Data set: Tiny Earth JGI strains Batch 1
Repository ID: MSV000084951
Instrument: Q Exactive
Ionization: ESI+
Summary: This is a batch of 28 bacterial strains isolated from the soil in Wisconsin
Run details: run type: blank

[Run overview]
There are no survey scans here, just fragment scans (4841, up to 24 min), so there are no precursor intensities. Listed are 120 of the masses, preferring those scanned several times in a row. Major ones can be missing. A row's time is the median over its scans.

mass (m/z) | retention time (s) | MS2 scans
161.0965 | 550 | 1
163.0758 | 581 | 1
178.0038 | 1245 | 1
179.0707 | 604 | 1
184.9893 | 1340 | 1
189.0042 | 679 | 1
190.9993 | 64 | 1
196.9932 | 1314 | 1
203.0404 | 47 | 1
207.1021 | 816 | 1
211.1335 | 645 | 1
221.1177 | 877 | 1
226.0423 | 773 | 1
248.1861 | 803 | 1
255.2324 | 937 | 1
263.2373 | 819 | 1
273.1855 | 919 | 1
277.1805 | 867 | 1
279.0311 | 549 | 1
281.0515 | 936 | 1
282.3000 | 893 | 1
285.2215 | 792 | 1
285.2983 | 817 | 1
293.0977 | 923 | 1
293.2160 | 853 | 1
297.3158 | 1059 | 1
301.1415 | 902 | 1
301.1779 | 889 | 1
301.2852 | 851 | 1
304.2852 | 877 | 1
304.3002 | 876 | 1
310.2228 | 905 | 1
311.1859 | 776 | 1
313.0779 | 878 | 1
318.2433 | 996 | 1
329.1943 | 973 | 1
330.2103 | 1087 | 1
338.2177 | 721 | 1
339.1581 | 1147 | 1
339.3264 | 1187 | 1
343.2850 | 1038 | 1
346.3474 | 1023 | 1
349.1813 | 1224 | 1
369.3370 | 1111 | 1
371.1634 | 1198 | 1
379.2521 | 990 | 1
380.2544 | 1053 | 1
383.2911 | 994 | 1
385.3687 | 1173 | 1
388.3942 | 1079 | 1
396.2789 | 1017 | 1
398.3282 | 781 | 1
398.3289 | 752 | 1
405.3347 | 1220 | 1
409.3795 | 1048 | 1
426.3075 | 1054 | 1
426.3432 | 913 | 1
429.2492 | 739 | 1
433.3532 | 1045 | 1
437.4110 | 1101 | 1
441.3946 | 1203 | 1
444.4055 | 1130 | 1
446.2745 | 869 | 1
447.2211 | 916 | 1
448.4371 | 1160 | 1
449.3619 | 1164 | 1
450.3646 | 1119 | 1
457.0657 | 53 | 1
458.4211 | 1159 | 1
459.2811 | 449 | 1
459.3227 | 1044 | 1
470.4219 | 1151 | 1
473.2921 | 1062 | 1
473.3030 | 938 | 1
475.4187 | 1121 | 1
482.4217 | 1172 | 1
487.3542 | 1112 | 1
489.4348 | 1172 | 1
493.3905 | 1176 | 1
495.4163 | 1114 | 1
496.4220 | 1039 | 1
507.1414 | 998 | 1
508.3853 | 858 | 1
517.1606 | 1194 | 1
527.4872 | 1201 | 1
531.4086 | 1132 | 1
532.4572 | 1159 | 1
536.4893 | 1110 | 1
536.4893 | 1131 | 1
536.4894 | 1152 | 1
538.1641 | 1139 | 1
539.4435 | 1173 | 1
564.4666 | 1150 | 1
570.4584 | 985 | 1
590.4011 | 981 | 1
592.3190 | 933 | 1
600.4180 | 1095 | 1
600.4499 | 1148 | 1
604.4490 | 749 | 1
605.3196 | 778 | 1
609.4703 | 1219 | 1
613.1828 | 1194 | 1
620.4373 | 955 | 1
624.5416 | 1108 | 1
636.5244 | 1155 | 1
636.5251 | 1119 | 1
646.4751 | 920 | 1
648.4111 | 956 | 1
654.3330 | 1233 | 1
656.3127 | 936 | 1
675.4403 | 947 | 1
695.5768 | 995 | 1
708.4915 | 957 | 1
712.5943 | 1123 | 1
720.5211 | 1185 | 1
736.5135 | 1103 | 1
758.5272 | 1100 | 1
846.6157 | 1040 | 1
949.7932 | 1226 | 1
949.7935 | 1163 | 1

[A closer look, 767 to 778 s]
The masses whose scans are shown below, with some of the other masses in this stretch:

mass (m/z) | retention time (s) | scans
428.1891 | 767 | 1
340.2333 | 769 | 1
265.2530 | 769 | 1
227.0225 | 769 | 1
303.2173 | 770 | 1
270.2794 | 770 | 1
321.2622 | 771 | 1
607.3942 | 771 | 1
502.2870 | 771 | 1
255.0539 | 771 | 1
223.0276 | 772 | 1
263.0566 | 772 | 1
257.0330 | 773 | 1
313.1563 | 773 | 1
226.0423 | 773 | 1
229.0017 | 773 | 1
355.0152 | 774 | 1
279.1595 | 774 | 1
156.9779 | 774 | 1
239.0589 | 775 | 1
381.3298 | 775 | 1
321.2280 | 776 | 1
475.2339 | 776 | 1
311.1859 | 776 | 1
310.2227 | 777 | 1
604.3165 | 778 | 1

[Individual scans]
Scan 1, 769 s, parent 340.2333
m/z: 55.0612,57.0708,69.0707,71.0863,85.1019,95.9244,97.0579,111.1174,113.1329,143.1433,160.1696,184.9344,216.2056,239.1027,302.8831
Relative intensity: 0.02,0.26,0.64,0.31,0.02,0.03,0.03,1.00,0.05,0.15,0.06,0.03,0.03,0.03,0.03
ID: Best ion formula, uncertain: C15H34NO7+.
Peaks:
57.0708: C4H9+
69.0707: C5H9+
71.0863: C5H11+
111.1174: C8H15+
113.1329: C8H17+
143.1433: C9H19O+
160.1696: C9H22NO+

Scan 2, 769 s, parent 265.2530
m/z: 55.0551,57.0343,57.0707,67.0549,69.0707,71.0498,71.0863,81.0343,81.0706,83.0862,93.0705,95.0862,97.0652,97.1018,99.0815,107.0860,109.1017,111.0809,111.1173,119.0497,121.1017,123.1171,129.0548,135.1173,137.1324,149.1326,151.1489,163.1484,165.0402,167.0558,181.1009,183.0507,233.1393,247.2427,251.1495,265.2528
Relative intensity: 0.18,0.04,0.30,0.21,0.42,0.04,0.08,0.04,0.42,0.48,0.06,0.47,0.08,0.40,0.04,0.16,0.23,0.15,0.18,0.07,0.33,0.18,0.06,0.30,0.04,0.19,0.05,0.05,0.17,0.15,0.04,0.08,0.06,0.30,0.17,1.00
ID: Composition C18H33O+; not identified further. Class: Fatty Acyls.
Peaks:
55.0551: C4H7+
57.0343: C3H5O+
57.0707: C4H9+
67.0549: C5H7+
69.0707: C5H9+
71.0498: C4H7O+
71.0863: C5H11+
81.0343: C5H5O+
81.0706: C6H9+
83.0862: C6H11+
93.0705: C7H9+
95.0862: C7H11+
97.0652: C6H9O+
97.1018: C7H13+
99.0815: C6H11O+
107.0860: C8H11+
109.1017: C8H13+
111.0809: C7H11O+
111.1173: C8H15+
121.1017: C9H13+
123.1171: C9H15+
135.1173: C10H15+
137.1324: C10H17+
149.1326: C11H17+
151.1489: C11H19+
163.1484: C12H19+
247.2427: C18H31+
265.2528: C18H33O+ precursor

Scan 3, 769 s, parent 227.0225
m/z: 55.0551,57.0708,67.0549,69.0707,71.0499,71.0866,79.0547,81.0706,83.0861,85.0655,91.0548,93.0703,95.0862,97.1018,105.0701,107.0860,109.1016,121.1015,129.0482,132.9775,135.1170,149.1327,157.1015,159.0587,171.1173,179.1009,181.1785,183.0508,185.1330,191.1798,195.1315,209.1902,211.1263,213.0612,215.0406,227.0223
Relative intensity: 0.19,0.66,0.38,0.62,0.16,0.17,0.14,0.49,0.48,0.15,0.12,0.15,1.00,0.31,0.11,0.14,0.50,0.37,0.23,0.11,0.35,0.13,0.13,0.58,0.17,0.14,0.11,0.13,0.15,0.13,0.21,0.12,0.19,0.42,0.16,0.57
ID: By mass alone: 91.0548 C7H7+, 85.0655 C5H9O+, 79.0547 C6H7+, 71.0499 C4H7O+, 69.0707 C5H9+, 67.0549 C5H7+, 57.0708 C4H9+. No formula scored well. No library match.

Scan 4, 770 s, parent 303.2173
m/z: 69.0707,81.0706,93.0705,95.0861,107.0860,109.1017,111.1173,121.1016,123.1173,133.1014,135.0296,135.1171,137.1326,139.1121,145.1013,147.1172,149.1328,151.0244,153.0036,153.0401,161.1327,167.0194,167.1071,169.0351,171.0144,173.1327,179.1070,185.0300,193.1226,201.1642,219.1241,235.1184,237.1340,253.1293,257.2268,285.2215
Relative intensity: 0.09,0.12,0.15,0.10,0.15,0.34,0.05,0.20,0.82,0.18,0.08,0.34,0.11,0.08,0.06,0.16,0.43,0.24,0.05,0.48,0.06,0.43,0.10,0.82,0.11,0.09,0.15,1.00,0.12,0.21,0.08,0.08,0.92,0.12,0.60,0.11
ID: Best ion formula, uncertain: C16H31O5+. The call may need more than this one scan. Much of the strong signal is not assigned to this ion.

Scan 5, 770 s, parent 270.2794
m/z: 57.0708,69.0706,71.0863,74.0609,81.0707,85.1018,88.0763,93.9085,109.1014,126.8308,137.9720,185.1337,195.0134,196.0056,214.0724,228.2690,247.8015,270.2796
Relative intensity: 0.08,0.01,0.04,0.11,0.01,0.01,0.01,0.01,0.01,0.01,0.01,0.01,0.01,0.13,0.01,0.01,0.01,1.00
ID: Ion C17H36NO+, likely [M+H]+ of C17H35NO; structure open.
Peaks:
57.0708: C4H9+
69.0706: C5H9+
71.0863: C5H11+
74.0609: C3H8NO+
81.0707: C6H9+
85.1018: C6H13+
88.0763: C4H10NO+
109.1014: C8H13+
228.2690: C15H34N+
270.2796: C17H36NO+ precursor

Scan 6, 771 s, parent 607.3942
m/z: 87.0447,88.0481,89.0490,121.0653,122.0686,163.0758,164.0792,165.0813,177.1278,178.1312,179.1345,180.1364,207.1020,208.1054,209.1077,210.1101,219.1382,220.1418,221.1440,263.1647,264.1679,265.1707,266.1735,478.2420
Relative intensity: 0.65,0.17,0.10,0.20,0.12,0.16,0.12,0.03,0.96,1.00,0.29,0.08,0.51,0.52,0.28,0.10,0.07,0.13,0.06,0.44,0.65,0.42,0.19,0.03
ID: By mass alone: 121.0653 C8H9O+, 87.0447 C4H7O2+. No formula scored well. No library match.

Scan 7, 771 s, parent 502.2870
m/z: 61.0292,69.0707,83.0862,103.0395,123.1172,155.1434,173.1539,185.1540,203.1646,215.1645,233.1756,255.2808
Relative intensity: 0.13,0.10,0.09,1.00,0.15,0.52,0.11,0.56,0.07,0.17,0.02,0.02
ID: Ion C21H44NO12+, likely [M+NH4]+ of C21H40O12; structure open.
Peaks:
61.0292: C2H5O2+
69.0707: C5H9+
83.0862: C6H11+
103.0395: C4H7O3+
123.1172: C9H15+
155.1434: C10H19O+
173.1539: C10H21O2+
185.1540: C11H21O2+
203.1646: C11H23O3+
215.1645: C12H23O3+

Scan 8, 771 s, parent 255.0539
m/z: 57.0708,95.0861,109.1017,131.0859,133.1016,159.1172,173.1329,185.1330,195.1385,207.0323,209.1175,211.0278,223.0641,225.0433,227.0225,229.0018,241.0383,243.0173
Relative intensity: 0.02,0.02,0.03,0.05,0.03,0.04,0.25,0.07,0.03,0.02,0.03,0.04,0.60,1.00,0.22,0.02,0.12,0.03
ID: Likely siloxane background ion.

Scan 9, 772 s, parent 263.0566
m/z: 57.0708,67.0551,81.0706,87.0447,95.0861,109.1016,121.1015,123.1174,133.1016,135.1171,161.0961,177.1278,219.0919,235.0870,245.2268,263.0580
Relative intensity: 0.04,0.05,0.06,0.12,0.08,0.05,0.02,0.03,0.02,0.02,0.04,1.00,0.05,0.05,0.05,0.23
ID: No formula scored well. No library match.

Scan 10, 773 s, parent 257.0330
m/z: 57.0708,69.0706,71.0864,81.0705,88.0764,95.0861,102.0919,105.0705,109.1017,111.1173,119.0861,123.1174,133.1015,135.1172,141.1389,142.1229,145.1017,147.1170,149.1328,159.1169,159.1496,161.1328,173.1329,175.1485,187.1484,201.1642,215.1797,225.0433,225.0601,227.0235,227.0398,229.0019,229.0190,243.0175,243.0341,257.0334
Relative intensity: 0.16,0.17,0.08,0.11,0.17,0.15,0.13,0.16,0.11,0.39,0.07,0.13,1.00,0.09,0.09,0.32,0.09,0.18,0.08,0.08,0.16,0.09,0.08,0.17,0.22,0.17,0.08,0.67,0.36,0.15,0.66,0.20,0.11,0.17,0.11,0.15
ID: Neutral losses: C2H4 to 229.0019, CH2O to 227.0235. By mass alone: 105.0705 C8H9+, 81.0705 C6H9+, 71.0864 C5H11+, 69.0706 C5H9+, 57.0708 C4H9+. No formula scored well. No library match.

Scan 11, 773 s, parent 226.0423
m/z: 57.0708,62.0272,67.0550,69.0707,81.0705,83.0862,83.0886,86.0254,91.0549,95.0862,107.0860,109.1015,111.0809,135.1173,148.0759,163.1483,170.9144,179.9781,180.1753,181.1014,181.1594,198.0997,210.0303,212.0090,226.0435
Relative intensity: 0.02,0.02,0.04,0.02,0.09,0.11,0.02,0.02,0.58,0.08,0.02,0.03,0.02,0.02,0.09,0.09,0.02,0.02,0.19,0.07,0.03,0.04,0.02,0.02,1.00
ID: No formula scored well. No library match.

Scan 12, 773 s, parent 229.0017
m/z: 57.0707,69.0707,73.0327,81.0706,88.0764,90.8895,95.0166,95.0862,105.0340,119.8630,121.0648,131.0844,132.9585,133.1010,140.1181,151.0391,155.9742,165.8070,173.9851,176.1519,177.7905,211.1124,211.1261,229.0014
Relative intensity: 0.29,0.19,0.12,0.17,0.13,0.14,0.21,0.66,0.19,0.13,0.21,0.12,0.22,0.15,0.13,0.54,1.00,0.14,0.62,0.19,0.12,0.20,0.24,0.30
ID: No formula scored well. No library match.

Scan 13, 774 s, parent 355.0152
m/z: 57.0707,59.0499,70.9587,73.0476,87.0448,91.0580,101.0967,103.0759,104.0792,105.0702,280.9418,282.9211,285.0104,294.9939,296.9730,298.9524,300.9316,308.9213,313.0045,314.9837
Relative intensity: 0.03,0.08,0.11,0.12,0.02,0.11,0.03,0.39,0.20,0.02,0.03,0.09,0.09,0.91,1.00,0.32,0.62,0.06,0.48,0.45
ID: Neutral losses: C2H2O to 313.0045, C4H8 to 298.9524, C2H4O2 to 294.9939. By mass alone: 103.0759 C5H11O2+, 59.0499 C3H7O+. No formula scored well. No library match.

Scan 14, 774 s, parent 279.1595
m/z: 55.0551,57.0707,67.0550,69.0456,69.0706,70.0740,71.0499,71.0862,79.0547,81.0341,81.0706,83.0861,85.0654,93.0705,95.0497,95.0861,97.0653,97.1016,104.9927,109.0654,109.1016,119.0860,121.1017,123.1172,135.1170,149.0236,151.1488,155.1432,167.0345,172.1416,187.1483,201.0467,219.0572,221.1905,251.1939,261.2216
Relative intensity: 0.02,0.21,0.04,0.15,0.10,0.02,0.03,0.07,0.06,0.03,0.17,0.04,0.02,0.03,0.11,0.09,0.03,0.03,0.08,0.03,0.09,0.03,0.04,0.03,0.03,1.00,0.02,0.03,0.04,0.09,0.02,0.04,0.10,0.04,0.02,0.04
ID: Ion C16H23O4+, likely [M+H]+ of C16H22O4; structure open. Class: Benzene and substituted derivatives.
Chance of each structure for C16H22O4 [M+H]+:
Dibutyl phthalate, CCCCOC(=O)c1ccccc1C(=O)OCCCC (0.17)
Dibutyl terephthalate, CCCCOC(=O)c1ccc(C(=O)OCCCC)cc1 (0.07)
Mono(2-ethylhexyl) terephthalate, CCCCC(CC)COC(=O)c1ccc(C(=O)O)cc1 (0.06)
Diisobutyl phthalate, CC(C)COC(=O)c1ccccc1C(=O)OCC(C)C (0.05)
Octyl hydrogen phthalate, CCCCCCCCOC(=O)c1ccccc1C(=O)O (0.04)
other (0.61)
Peaks:
57.0707: C4H9+
69.0706: C5H9+
71.0862: C5H11+
79.0547: C6H7+
81.0706: C6H9+
95.0497: C6H7O+
95.0861: C7H11+
109.1016: C8H13+
121.1017: C9H13+
149.0236: C8H5O3+
167.0345: C8H7O4+

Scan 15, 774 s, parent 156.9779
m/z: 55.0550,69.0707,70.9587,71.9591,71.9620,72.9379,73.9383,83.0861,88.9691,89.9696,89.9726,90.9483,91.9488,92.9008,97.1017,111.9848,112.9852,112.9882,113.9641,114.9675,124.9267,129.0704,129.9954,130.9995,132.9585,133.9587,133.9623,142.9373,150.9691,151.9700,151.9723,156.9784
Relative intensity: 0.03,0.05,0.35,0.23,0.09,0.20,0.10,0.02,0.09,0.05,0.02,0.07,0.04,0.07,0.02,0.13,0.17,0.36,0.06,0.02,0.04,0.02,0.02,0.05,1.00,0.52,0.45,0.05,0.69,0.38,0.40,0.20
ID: Likely inorganic or metal-containing ion.

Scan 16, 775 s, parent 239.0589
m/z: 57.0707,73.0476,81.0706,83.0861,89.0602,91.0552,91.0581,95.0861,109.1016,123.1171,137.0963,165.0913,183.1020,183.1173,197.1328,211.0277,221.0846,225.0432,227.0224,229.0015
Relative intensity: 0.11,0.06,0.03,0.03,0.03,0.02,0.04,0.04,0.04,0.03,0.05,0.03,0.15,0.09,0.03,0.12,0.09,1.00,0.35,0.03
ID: Likely siloxane background ion.

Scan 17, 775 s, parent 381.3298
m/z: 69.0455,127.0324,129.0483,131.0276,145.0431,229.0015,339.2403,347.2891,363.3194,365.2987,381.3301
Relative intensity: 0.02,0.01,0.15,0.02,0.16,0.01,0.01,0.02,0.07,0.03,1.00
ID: Neutral losses: H2O to 363.3194. By mass alone: 69.0455 C3H5N2+. No formula scored well. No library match.

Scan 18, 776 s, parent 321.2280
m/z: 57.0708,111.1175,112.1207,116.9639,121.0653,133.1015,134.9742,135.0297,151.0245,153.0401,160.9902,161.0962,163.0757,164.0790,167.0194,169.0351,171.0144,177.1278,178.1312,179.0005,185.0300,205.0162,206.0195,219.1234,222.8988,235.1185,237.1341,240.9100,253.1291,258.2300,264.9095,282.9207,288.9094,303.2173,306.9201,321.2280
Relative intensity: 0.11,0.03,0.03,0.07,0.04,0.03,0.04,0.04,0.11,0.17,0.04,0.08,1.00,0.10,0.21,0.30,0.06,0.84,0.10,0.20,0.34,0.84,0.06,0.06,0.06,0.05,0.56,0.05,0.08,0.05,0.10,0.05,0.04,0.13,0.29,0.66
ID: Neutral losses: H2O to 303.2173. By mass alone: 57.0708 C4H9+. No formula scored well. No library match.

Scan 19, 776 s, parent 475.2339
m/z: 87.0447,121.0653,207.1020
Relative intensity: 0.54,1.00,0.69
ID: Best ion formula, uncertain: C26H35O8+.
Chance of each structure for C26H34O8 [M+H]+:
Cc1cc(CCC(=O)OCCOCCOCCOC(=O)CCc2ccc(O)c(C)c2)ccc1O (0.22)
COc1ccc(CCC(=O)OCCOCCOCCOC(=O)CCc2ccc(OC)cc2)cc1 (in silico) (0.05)
other (0.73)
Peaks:
87.0447: C4H7O2+
121.0653: C8H9O+
207.1020: C12H15O3+

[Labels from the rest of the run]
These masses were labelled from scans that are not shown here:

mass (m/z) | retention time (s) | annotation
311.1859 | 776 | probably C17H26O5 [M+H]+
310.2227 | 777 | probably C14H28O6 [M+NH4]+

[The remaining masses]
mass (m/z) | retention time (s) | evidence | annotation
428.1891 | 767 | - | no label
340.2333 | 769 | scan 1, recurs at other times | tentatively C15H34NO7+ (perhaps background, or a peak's tail)
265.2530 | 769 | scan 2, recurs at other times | C18H33O+ (perhaps background, or a peak's tail)
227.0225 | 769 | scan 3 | no label
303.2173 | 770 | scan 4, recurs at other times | tentatively C16H31O5+ (the spectrum may be mixed) (perhaps background, or a peak's tail)
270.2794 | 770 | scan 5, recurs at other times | probably C17H35NO [M+H]+ (perhaps background, or a peak's tail)
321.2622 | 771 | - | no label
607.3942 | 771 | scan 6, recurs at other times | no label (perhaps background, or a peak's tail)
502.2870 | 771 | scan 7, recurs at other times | probably C21H40O12 [M+NH4]+ (perhaps background, or a peak's tail)
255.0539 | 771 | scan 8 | probably a siloxane background ion
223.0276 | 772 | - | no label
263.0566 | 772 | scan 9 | no label
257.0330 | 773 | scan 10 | no label
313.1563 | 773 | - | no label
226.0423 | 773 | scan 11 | no label
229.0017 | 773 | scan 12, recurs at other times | no label (perhaps background, or a peak's tail)
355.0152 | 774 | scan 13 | no label
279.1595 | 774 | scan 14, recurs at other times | probably C16H22O4 [M+H]+ (perhaps background, or a peak's tail)
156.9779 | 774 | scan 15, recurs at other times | probably an inorganic or metal-containing ion (perhaps background, or a peak's tail)
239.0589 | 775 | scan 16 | probably a siloxane background ion
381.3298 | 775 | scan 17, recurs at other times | no label (perhaps background, or a peak's tail)
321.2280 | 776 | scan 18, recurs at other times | no label (perhaps background, or a peak's tail)
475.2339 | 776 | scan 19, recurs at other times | tentatively C26H35O8+ (perhaps background, or a peak's tail)
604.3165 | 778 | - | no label